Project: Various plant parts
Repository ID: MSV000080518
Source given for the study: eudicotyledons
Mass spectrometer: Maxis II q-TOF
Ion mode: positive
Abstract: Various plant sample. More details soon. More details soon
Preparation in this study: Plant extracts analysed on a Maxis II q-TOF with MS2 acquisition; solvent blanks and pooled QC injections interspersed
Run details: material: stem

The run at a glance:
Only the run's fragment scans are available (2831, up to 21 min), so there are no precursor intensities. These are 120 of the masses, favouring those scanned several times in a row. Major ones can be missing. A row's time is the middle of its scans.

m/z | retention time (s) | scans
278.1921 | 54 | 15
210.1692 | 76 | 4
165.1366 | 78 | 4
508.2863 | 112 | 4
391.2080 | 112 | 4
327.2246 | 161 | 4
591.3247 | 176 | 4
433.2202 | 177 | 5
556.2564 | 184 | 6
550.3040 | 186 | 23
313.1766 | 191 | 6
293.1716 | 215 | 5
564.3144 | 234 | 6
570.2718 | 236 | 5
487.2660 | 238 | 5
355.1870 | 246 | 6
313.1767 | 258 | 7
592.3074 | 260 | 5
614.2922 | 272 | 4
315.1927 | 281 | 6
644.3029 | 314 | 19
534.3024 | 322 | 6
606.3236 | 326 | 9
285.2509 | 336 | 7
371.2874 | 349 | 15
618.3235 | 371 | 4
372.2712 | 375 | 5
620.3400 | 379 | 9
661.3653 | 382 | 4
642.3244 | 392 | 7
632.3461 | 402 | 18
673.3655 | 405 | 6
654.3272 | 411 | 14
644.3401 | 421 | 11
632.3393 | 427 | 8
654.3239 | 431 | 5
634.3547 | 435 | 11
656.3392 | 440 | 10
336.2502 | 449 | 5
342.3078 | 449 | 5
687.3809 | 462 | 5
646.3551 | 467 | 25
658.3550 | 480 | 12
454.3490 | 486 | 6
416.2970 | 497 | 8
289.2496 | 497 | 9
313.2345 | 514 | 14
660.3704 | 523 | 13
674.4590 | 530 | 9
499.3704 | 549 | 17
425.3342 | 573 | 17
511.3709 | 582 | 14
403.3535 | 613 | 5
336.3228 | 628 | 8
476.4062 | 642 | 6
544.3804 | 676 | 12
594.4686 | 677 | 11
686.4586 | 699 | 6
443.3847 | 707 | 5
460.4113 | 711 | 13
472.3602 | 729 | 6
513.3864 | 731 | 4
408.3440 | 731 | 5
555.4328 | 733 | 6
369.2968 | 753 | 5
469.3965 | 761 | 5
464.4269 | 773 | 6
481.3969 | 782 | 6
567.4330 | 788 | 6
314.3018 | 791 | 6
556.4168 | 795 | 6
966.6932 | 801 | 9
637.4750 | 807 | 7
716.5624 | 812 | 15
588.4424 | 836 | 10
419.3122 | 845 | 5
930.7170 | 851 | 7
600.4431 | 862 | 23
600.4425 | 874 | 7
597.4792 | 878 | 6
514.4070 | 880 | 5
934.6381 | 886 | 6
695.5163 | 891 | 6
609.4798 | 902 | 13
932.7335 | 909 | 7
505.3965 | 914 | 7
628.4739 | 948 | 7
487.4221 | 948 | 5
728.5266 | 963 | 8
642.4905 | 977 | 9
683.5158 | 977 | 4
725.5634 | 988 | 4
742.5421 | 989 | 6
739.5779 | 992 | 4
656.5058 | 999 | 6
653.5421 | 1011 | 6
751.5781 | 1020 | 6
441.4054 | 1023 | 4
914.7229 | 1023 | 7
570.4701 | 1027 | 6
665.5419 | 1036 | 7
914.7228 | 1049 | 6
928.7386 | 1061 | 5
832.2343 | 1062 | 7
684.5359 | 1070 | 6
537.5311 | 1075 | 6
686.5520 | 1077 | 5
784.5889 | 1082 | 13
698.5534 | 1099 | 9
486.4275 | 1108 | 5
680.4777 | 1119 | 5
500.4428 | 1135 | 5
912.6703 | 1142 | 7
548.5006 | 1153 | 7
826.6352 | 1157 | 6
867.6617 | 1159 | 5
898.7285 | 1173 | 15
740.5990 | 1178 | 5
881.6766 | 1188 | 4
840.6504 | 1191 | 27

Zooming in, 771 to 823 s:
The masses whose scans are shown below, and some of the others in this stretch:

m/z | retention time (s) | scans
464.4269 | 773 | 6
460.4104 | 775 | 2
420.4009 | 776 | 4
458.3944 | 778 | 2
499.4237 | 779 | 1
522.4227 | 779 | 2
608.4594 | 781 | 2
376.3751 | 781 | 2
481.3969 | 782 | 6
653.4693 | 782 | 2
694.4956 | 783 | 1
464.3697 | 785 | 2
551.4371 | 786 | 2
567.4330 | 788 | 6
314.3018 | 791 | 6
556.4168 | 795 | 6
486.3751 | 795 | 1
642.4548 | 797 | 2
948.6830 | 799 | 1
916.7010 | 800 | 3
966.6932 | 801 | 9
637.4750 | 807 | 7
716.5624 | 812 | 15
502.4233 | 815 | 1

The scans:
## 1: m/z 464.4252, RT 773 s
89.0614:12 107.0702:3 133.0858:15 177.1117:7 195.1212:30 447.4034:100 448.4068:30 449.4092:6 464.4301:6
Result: [M+NH4]+ of C26H54O5; a weak lead is 2-[2-[2-(2-octadecoxyethoxy)ethoxy]ethoxy]ethanol, CCCCCCCCCCCCCCCCCCOCCOCCOCCOCCO or something close to it. (p = 0.51).
Candidates for C26H54O5 [M+NH4]+, with the chance of each:
2-[2-[2-(2-octadecoxyethoxy)ethoxy]ethoxy]ethanol, CCCCCCCCCCCCCCCCCCOCCOCCOCCOCCO: 40%
other: 60%
Peak assignments:
464.4301: precursor
447.4034: C26H55O5+ (NH3 lost)
195.1212: C8H19O5+

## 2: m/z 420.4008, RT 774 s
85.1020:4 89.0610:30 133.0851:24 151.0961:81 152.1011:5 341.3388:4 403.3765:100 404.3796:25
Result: [M+NH4]+ of C24H50O4; a weak lead is 2-[2-(2-octadecoxyethoxy)ethoxy]ethanol, CCCCCCCCCCCCCCCCCCOCCOCCOCCO or something close to it. (p = 0.51).
Peak assignments:
403.3765: C24H51O4+ (NH3 lost)
151.0961: C6H15O4+
85.1020: C6H13+

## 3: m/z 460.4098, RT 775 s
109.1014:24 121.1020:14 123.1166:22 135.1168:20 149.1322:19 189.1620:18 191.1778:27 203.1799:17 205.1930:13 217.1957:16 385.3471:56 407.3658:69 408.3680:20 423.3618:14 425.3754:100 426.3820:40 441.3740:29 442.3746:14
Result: Neutral losses: H2O + NH3 to 425.3754. Small ions: 121.1020 C9H13+, 109.1014 C8H13+. Candidate ion formulas, none certain: C30H54NO2+, score 0.16. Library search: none.

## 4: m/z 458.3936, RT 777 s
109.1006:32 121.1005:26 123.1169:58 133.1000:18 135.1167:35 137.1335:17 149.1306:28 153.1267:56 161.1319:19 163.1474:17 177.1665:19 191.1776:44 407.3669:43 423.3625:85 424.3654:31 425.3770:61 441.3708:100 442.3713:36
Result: Tentative composition C30H52NO2+. (p = 0.78).
Peak assignments:
441.3708: C30H49O2+ (NH3 lost)
423.3625: C30H47O+ (H2O + NH3 lost)
191.1776: C14H23+
163.1474: C12H19+
161.1319: C12H17+
153.1267: C10H17O+
149.1306: C11H17+
137.1335: C10H17+
135.1167: C10H15+
133.1000: C10H13+
123.1169: C9H15+
121.1005: C9H13+
109.1006: C8H13+

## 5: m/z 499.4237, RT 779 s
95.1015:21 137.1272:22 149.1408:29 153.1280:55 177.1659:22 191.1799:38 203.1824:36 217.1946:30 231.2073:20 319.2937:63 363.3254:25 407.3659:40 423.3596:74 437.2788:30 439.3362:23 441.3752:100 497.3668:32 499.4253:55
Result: Composition C32H55N2O2+; not identified further. This ion alone may not settle the call. (p = 0.94).
Peak assignments:
499.4253: precursor
441.3752: C30H49O2+ (C2H6N2 lost)
423.3596: C30H47O+ (C2H8N2O lost)
363.3254: C24H43O2+
231.2073: C12H27N2O2+
217.1946: C16H25+
191.1799: C14H23+
153.1280: C10H17O+

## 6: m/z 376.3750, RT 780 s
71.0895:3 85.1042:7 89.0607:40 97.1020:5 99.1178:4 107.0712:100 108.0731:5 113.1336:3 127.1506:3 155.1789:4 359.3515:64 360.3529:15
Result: Ion C22H50NO3+, likely [M+NH4]+ of C22H46O3; structure open. (p = 0.98).
Candidates for C22H46O3 [M+NH4]+, with the chance of each:
2-(2-octadecoxyethoxy)ethanol, CCCCCCCCCCCCCCCCCCOCCOCCO: 43%
2-[2-(16-methylheptadecoxy)ethoxy]ethanol, CC(C)CCCCCCCCCCCCCCCOCCOCCO: 3%
other: 54%
Peak assignments:
359.3515: C22H47O3+ (NH3 lost)
107.0712: C4H11O3+
99.1178: C7H15+
97.1020: C7H13+

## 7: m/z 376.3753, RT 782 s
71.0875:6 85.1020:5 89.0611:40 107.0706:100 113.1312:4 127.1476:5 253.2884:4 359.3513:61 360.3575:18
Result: Ion C22H50NO3+, likely [M+NH4]+ of C22H46O3; structure open. (p = 0.98).
Candidates for C22H46O3 [M+NH4]+, with the chance of each:
2-(2-octadecoxyethoxy)ethanol, CCCCCCCCCCCCCCCCCCOCCOCCO: 43%
2-[2-(16-methylheptadecoxy)ethoxy]ethanol, CC(C)CCCCCCCCCCCCCCCOCCOCCO: 3%
other: 54%
Peak assignments:
359.3513: C22H47O3+ (NH3 lost)
127.1476: C9H19+
113.1312: C8H17+
107.0706: C4H11O3+
85.1020: C6H13+

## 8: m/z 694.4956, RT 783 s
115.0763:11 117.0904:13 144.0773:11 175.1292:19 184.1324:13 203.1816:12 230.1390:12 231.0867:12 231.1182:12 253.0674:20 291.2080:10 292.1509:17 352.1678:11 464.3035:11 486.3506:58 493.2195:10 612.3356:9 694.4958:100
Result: Tentative composition C38H68N3O8+. This ion alone may not settle the call. (p = 0.61).
Peak assignments:
694.4958: precursor
486.3506: C25H48N3O6+
464.3035: C26H42NO6+
231.1182: C18H15+
231.0867: C10H15O6+
230.1390: C11H20NO4+
184.1324: C10H18NO2+
144.0773: C5H10N3O2+
117.0904: C6H13O2+
115.0763: C6H11O2+

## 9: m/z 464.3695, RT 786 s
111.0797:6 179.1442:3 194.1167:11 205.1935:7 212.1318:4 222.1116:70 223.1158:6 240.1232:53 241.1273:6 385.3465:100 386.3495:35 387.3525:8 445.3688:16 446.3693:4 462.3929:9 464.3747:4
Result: Candidate ion formulas, none certain: C28H50NO4+, score 0.19. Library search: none.

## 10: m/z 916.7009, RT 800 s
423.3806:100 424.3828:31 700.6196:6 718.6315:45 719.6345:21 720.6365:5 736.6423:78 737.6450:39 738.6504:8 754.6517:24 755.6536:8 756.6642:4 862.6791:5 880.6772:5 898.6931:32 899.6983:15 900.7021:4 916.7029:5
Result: Neutral losses: H2O to 898.6931, C6H10O5 to 754.6517, C6H12O6 to 736.6423. Formula: undetermined. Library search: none.

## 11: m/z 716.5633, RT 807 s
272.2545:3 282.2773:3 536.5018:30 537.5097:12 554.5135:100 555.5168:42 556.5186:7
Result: Lipid HexCer 34:0;O4 (C40H79NO10, [M+H-H2O]+); chains and positions are not fixed. (p = 0.97).
Peak assignments:
554.5135: C34H68NO4+
536.5018: C34H66NO3+

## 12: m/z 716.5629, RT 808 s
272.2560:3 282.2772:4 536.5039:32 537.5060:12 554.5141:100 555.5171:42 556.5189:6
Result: Lipid HexCer 34:0;O4 (C40H79NO10, [M+H-H2O]+); chains and positions are not fixed. (p = 0.97).
Peak assignments:
554.5141: C34H68NO4+
536.5039: C34H66NO3+
282.2772: C18H36NO+

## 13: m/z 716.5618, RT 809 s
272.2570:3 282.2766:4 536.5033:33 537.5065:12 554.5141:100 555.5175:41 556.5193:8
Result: Lipid HexCer 34:0;O4 (C40H79NO10, [M+H-H2O]+); chains and positions are not fixed. (p = 0.97).
Peak assignments:
554.5141: C34H68NO4+
536.5033: C34H66NO3+
282.2766: C18H36NO+

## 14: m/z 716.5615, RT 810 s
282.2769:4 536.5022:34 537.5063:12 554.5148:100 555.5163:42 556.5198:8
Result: Lipid HexCer 34:0;O4 (C40H79NO10, [M+H-H2O]+); chains and positions are not fixed. (p = 0.97).
Peak assignments:
554.5148: C34H68NO4+
536.5022: C34H66NO3+

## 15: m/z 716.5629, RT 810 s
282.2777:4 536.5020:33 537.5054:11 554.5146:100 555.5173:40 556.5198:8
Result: Lipid HexCer 34:0;O4 (C40H79NO10, [M+H-H2O]+); chains and positions are not fixed. (p = 0.97).
Peak assignments:
554.5146: C34H68NO4+
536.5020: C34H66NO3+

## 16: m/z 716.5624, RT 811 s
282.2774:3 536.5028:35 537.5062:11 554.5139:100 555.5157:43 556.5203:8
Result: Lipid HexCer 34:0;O4 (C40H79NO10, [M+H-H2O]+); chains and positions are not fixed. (p = 0.97).
Peak assignments:
554.5139: C34H68NO4+
536.5028: C34H66NO3+

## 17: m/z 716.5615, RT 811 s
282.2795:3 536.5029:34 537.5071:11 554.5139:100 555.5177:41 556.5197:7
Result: Lipid HexCer 34:0;O4 (C40H79NO10, [M+H-H2O]+); chains and positions are not fixed. (p = 0.97).
Peak assignments:
554.5139: C34H68NO4+
536.5029: C34H66NO3+

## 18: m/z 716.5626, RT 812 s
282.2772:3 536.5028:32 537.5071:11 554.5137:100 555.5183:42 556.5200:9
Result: Lipid HexCer 34:0;O4 (C40H79NO10, [M+H-H2O]+); chains and positions are not fixed. (p = 0.97).
Peak assignments:
554.5137: C34H68NO4+
536.5028: C34H66NO3+

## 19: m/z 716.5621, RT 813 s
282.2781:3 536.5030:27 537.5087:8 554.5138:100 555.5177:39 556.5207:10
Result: Lipid HexCer 34:0;O4 (C40H79NO10, [M+H-H2O]+); chains and positions are not fixed. (p = 0.97).
Peak assignments:
554.5138: C34H68NO4+
536.5030: C34H66NO3+

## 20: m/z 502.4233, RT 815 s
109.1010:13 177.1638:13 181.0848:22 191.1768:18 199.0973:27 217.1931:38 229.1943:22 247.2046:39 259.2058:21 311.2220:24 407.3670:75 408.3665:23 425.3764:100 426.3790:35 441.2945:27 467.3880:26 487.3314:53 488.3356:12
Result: Composition C32H56NO3+; not identified further. A better scan would help confirm this. (p = 0.95).
Peak assignments:
467.3880: C32H51O2+ (H2O + NH3 lost)
425.3764: C30H49O+ (C2H7NO2 lost)
408.3665: C29H46N+
407.3670: C30H47+
259.2058: C18H27O+
247.2046: C17H27O+
229.1943: C17H25+
217.1931: C16H25+
191.1768: C14H23+
181.0848: C10H13O3+
177.1638: C13H21+
109.1010: C8H13+

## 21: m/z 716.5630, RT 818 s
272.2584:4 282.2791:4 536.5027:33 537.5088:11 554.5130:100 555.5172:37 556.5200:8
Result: Lipid HexCer 34:0;O4 (C40H79NO10, [M+H-H2O]+); chains and positions are not fixed. (p = 0.97).
Peak assignments:
554.5130: C34H68NO4+
536.5027: C34H66NO3+
282.2791: C18H36NO+
272.2584: C16H34NO2+

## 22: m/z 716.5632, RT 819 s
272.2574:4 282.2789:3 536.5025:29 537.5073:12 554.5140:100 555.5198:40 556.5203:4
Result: Lipid HexCer 34:0;O4 (C40H79NO10, [M+H-H2O]+); chains and positions are not fixed. (p = 0.97).
Peak assignments:
554.5140: C34H68NO4+
536.5025: C34H66NO3+

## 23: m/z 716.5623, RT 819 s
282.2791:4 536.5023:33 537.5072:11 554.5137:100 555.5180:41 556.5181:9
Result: Lipid HexCer 34:0;O4 (C40H79NO10, [M+H-H2O]+); chains and positions are not fixed. (p = 0.97).
Peak assignments:
554.5137: C34H68NO4+
536.5023: C34H66NO3+

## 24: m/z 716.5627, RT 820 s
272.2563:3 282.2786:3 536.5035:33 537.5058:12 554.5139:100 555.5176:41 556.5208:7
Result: Lipid HexCer 34:0;O4 (C40H79NO10, [M+H-H2O]+); chains and positions are not fixed. (p = 0.97).
Peak assignments:
554.5139: C34H68NO4+
536.5035: C34H66NO3+

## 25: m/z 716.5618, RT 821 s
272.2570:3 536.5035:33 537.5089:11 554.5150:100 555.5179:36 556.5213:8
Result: Lipid HexCer 34:0;O4 (C40H79NO10, [M+H-H2O]+); chains and positions are not fixed. (p = 0.97).
Peak assignments:
554.5150: C34H68NO4+
536.5035: C34H66NO3+

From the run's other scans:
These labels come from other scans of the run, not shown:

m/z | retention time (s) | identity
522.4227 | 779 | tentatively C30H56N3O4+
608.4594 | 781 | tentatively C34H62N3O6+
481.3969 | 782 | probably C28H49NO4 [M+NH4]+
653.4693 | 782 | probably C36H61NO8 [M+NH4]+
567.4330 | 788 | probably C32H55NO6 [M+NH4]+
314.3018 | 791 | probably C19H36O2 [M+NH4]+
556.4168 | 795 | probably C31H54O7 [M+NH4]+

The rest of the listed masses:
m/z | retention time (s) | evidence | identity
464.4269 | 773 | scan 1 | tentatively 2-[2-[2-(2-octadecoxyethoxy)ethoxy]ethoxy]ethanol or an isomer, C26H54O5 [M+NH4]+, usually a lab contaminant
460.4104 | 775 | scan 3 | unlabelled
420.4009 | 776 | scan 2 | tentatively 2-[2-(2-octadecoxyethoxy)ethoxy]ethanol or an isomer, C24H50O4 [M+NH4]+, usually a lab contaminant
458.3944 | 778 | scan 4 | tentatively C30H52NO2+
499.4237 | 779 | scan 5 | probably C32H55N2O2+
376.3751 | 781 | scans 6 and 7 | probably C22H46O3 [M+NH4]+
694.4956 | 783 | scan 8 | tentatively C38H68N3O8+
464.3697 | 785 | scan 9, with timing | probably [M+H]+ of the molecule that gives 481.3969 (C28H49NO4)
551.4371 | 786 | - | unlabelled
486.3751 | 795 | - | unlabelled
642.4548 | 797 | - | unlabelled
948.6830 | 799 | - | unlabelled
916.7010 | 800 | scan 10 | unlabelled
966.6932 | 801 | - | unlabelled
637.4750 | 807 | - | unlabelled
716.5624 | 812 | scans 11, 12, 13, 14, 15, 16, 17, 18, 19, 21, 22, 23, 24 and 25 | HexCer 34:0;O4, C40H79NO10 [M+H-H2O]+
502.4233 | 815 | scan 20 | probably C32H56NO3+

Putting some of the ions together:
- At 782 s, 2 masses probably come from one molecule, C28H49NO4: 481.3969 [M+NH4]+ and 464.3697 [M+H]+.